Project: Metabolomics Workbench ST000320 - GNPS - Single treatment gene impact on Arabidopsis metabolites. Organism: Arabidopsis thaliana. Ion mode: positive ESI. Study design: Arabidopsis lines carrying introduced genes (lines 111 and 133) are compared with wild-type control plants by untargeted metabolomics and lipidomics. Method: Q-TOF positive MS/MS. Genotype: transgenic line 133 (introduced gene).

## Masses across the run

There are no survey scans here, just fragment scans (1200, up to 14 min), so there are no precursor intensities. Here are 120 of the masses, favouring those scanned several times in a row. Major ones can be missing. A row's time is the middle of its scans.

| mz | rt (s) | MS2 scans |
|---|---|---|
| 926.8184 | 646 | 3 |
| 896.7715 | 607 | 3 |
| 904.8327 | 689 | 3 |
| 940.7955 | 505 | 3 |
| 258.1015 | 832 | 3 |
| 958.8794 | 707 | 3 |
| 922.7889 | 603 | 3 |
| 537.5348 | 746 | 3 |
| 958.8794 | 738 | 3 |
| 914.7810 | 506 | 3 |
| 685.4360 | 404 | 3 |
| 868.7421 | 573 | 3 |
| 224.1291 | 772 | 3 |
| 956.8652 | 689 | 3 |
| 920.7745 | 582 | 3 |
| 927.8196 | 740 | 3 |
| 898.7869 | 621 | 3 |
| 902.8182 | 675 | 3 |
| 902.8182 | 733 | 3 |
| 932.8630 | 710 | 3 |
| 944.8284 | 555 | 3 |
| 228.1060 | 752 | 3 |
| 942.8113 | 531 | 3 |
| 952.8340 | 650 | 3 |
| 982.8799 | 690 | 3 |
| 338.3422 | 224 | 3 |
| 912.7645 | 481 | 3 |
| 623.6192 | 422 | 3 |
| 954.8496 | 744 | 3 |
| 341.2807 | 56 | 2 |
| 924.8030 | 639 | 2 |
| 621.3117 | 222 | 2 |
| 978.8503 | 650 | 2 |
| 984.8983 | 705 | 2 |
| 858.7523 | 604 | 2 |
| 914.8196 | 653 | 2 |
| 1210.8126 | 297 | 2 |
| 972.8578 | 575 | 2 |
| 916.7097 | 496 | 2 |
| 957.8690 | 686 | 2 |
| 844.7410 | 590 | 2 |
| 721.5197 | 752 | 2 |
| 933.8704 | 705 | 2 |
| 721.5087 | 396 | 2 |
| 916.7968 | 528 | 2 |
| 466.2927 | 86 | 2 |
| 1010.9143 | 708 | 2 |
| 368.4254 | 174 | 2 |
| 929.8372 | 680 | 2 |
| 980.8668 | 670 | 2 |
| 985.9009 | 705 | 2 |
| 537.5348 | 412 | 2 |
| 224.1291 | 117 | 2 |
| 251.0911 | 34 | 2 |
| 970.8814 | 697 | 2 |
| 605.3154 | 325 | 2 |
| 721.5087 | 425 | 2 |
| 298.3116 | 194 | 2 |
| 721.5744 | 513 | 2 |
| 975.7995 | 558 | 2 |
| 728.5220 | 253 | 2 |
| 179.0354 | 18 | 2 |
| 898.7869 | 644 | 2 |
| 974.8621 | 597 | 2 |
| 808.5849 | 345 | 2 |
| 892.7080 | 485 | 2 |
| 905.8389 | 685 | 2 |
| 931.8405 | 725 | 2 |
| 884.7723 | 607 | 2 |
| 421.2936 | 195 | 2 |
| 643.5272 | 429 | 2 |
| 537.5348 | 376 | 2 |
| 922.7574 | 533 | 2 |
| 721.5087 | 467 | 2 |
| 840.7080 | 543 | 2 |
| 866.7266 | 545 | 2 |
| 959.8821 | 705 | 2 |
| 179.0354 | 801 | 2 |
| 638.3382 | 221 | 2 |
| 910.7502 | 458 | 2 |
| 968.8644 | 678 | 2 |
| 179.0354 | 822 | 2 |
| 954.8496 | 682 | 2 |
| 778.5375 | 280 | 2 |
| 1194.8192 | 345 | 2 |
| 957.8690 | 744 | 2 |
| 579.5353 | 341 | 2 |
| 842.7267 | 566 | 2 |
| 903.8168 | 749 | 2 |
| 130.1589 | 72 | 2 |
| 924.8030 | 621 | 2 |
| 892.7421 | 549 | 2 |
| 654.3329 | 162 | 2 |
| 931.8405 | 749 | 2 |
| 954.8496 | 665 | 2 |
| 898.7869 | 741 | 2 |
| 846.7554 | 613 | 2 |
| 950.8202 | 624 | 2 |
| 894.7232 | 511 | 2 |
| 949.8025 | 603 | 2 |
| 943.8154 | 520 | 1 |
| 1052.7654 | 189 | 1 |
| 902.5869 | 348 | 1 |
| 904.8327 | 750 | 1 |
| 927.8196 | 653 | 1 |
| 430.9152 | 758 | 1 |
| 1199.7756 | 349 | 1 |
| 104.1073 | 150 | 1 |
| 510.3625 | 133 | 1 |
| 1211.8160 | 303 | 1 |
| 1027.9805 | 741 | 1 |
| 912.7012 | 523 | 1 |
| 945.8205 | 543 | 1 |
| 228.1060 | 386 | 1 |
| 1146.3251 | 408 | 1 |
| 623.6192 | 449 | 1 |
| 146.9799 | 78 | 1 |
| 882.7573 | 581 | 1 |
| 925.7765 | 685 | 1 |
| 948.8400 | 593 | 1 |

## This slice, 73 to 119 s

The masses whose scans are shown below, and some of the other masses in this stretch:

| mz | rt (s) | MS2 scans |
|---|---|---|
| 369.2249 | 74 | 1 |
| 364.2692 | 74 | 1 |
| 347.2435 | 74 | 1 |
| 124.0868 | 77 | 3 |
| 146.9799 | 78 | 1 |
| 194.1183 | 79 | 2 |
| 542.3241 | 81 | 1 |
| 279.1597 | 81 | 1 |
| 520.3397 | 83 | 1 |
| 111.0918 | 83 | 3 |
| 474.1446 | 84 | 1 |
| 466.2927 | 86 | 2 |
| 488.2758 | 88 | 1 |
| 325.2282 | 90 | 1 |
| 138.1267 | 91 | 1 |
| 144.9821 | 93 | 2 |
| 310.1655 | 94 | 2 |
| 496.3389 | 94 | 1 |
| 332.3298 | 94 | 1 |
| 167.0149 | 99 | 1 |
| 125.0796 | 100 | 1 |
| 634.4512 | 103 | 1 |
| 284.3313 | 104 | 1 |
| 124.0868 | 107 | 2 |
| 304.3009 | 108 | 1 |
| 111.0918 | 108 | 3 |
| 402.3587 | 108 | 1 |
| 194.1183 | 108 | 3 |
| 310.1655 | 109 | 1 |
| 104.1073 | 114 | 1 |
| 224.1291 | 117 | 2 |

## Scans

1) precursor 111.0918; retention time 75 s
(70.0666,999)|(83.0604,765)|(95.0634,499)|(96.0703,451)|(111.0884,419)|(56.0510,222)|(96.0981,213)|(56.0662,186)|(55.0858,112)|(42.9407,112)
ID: Composition C6H11N2+; not identified further. This scan alone may not settle the call.

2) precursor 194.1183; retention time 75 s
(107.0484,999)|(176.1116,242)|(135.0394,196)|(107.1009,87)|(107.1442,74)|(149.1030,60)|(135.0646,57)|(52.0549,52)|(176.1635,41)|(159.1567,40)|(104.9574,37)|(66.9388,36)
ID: Ion formula probably C11H16NO2+.
Fragment ions:
107.0484 C7H7O+ (loss of C4H9NO)

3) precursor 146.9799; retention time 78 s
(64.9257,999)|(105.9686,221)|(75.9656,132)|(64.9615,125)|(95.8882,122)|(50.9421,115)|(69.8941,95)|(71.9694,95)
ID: Likely inorganic or metal-containing ion.

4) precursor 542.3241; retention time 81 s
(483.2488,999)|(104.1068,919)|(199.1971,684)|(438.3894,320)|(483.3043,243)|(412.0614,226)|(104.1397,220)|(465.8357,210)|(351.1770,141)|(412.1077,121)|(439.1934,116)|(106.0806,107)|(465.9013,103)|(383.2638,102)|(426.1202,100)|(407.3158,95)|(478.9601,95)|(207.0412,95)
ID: A weak lead: LPC 20:5, C28H48NO7P, [M+H]+.

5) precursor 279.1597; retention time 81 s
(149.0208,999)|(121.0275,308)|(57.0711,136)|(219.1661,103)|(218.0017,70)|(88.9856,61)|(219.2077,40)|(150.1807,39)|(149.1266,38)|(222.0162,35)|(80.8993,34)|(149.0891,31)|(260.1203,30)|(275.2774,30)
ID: Likely formula C16H22O4 ([M+H]+, ion C16H23O4+). Much of the strong signal is not assigned to this ion.

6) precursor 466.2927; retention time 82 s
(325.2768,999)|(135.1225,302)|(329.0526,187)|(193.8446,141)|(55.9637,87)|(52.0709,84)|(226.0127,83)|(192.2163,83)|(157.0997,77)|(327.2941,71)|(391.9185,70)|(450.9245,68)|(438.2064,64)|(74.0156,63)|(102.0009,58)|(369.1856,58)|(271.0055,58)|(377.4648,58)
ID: Ion formula probably C22H45NO7P+.

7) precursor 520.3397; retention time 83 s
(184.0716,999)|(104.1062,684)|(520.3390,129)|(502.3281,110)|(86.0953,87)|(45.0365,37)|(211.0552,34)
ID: LPC 18:2, C26H50NO7P, [M+H]+; lysophosphatidylcholine by its class-specific fragments.
Fragment ions:
86.0953 C5H12N+
104.1062 C5H14NO+
502.3281 C26H49NO6P+ (loss of H2O)
520.3390 precursor

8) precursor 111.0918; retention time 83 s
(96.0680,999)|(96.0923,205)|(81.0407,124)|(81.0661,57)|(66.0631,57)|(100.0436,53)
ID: Composition C6H11N2+; not identified further. This scan alone may not settle the call.

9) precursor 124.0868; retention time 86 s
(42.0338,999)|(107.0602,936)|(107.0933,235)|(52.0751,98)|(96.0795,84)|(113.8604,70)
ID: Losses from the precursor: NH3 to 107.0602. Candidate ion formulas, none certain: C6H10N3+, score 0.91. Assuming C6H10N3+: assigned product ions: 107.0602 C6H7N2+, 42.0338 C2H4N+. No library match.

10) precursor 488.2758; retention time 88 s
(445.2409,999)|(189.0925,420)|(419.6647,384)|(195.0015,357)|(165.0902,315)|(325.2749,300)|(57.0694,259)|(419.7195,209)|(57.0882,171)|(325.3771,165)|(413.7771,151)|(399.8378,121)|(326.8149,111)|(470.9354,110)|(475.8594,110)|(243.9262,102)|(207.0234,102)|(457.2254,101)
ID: Ion formula probably C22H44NNaO7P+. This ion alone may not settle the call. Much of the strong signal is not assigned to this ion.

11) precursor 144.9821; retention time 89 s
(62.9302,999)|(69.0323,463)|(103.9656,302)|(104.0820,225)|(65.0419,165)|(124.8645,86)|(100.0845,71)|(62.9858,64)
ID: Likely inorganic or metal-containing ion. This scan alone may not settle the call.

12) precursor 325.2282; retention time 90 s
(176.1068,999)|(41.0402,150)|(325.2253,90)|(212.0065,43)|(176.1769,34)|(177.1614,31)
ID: Ion formula probably C21H29N2O+.
Fragment ions:
176.1068 C11H14NO+
325.2253 precursor

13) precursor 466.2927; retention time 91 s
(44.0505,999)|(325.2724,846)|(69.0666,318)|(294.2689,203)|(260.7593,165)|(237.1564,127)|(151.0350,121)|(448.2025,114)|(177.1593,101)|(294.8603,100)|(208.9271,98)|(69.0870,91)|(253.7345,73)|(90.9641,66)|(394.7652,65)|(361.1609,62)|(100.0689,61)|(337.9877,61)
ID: Level 3: LPE 17:1 | C22H44NO7P | [M+H]+.
Fragment ions:
325.2724 C20H37O3+

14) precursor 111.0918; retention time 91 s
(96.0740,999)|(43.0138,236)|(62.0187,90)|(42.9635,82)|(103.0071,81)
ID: Composition C6H11N2+; not identified further. Much of the strong signal is not assigned to this ion.

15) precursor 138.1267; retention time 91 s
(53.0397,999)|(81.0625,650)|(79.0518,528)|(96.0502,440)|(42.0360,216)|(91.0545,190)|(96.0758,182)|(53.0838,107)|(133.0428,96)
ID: Losses from the precursor: C3H9N to 79.0518. Formula: undetermined. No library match.

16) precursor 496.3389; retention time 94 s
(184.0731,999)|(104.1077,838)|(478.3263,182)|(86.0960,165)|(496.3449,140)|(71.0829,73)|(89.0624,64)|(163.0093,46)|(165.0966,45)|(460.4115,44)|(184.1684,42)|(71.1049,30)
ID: Fragments are those of a lysophosphatidylcholine. Mass fits LPC 16:0, C24H50NO7P, as [M+H]+.
Fragment ions:
86.0960 C5H12N+
104.1077 C5H14NO+
184.0731 C5H15NO4P+
184.1684 C11H22NO+
478.3263 C24H49NO6P+ (loss of H2O)

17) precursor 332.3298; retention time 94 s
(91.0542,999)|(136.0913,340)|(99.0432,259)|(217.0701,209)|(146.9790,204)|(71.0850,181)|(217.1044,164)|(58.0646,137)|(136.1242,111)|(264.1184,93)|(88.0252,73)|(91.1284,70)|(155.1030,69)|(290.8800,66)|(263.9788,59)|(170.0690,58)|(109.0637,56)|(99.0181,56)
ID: Low-mass fragments fit 99.0181 C3H3N2O2+, 91.0542 C7H7+, 71.0850 C5H11+, 58.0646 C3H8N+. Possible markers: 91.0542 (benzyl or tropylium). Formula: undetermined. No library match.

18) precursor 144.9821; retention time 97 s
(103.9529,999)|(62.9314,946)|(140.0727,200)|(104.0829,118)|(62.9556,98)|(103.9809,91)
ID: Likely inorganic or metal-containing ion.

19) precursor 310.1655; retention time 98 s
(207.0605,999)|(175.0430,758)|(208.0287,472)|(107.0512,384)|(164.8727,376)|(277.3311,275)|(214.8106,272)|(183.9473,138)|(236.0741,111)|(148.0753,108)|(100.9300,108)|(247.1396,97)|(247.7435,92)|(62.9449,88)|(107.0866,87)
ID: Composition C16H24NO5+; not identified further. This scan alone may not settle the call. Much of the strong signal is not assigned to this ion.

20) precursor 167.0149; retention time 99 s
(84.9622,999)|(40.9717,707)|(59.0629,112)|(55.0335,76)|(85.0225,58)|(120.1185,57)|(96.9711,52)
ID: Likely inorganic or metal-containing ion.

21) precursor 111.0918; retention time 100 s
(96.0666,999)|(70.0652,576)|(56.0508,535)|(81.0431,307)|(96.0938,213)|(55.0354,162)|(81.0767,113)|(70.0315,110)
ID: Composition C6H11N2+; not identified further. Much of the strong signal is not assigned to this ion.

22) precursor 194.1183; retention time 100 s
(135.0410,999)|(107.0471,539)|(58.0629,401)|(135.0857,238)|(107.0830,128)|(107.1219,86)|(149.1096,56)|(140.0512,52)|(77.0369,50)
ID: Composition C11H16NO2+; not identified further. This scan alone may not settle the call. Much of the strong signal is not assigned to this ion.

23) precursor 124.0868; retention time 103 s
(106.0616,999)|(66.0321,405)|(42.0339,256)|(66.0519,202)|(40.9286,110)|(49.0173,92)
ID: Composition C6H10N3+; not identified further. This scan alone may not settle the call. Much of the strong signal is not assigned to this ion.

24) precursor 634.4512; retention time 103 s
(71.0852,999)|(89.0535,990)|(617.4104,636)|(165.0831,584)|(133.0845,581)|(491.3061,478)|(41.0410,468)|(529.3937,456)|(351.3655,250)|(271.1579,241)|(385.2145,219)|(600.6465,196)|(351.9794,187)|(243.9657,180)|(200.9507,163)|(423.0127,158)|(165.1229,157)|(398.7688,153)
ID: Low-mass fragments fit 165.1229 C6H17N2O3+, 71.0852 C5H11+. Formula: undetermined. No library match.

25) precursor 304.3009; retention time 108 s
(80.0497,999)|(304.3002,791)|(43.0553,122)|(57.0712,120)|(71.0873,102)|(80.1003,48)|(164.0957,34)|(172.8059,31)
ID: Low-mass fragments fit 80.0497 C5H6N+. Candidate ion formulas, none certain: C21H38N+, score 0.35. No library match.

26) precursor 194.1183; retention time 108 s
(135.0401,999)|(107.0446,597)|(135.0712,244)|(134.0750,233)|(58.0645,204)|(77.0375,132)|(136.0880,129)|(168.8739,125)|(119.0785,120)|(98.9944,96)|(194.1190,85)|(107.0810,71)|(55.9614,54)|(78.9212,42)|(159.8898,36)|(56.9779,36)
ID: Composition C11H16NO2+; not identified further. This scan alone may not settle the call. Much of the strong signal is not assigned to this ion.

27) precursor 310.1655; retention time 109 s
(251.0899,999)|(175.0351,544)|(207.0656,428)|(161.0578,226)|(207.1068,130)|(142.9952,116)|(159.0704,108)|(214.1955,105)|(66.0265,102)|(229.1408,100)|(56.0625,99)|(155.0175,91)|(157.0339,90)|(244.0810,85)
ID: Composition C16H24NO5+; not identified further.
Fragment ions:
207.0656 C11H11O4+
251.0899 C13H15O5+ (loss of C3H9N)

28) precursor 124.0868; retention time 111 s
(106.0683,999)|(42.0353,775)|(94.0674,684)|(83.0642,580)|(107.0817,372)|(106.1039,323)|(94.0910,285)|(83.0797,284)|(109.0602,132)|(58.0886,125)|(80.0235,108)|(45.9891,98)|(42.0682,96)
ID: Low-mass fragments fit 80.0235 C3H2N3+. Formula: undetermined. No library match.

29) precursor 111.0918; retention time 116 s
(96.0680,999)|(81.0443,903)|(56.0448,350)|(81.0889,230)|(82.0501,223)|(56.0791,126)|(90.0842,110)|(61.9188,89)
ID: Composition C6H11N2+; not identified further.
Fragment ions:
81.0443 C4H5N2+ (loss of C2H6)

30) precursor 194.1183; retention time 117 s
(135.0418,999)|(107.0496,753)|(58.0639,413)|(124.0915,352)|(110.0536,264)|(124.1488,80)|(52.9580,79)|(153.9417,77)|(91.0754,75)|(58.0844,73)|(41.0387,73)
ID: Composition C11H16NO2+; not identified further. This scan alone may not settle the call. Much of the strong signal is not assigned to this ion.

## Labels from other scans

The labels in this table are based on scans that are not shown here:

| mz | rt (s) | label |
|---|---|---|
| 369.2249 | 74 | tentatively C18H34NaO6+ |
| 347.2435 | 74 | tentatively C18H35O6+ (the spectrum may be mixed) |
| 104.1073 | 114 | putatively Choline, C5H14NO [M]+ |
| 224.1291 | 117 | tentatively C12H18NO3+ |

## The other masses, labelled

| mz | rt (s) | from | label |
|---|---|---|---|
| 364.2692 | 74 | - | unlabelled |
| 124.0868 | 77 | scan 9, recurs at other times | unlabelled (perhaps background, or a peak's tail) |
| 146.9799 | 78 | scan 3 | probably an inorganic or metal-containing ion |
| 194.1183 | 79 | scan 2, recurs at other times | tentatively C11H16NO2+ (perhaps background, or a peak's tail) |
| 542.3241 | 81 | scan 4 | tentatively LPC 20:5, C28H48NO7P [M+H]+ |
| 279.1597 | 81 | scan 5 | probably C16H22O4 [M+H]+ (the spectrum may be mixed) |
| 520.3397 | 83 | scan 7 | LPC 18:2, C26H50NO7P [M+H]+ |
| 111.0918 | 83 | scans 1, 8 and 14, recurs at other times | probably C6H11N2+ (perhaps background, or a peak's tail) |
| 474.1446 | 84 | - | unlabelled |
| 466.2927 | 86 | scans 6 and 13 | LPE 17:1, C22H44NO7P [M+H]+ |
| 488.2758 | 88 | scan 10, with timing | probably [M+Na]+ of the molecule that gives 466.2927 (LPE 17:1) |
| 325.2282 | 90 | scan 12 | tentatively C21H29N2O+ |
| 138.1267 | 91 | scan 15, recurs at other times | unlabelled (perhaps background, or a peak's tail) |
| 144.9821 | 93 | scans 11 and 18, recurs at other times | probably an inorganic or metal-containing ion (perhaps background, or a peak's tail) |
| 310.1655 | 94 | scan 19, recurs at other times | probably C16H24NO5+ (the spectrum may be mixed) (perhaps background, or a peak's tail) |
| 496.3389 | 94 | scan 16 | LPC 16:0, C24H50NO7P [M+H]+ |
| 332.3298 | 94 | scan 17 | unlabelled |
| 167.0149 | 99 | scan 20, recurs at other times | probably an inorganic or metal-containing ion (perhaps background, or a peak's tail) |
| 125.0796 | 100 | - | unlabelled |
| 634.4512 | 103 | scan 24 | unlabelled |
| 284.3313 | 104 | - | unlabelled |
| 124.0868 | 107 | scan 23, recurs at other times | probably C6H10N3+ (the spectrum may be mixed) (perhaps background, or a peak's tail) |
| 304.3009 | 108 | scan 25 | unlabelled |
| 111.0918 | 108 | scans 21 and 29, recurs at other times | probably C6H11N2+ (the spectrum may be mixed) (perhaps background, or a peak's tail) |
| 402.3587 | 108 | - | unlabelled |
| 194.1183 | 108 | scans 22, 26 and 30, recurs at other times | probably C11H16NO2+ (the spectrum may be mixed) (perhaps background, or a peak's tail) |
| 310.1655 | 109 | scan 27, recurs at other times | C16H24NO5+ (perhaps background, or a peak's tail) |

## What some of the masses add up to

- At 86 s, 2 masses probably come from one molecule, LPE 17:1 (C22H44NO7P): 466.2927 [M+H]+ and 488.2758 [M+Na]+.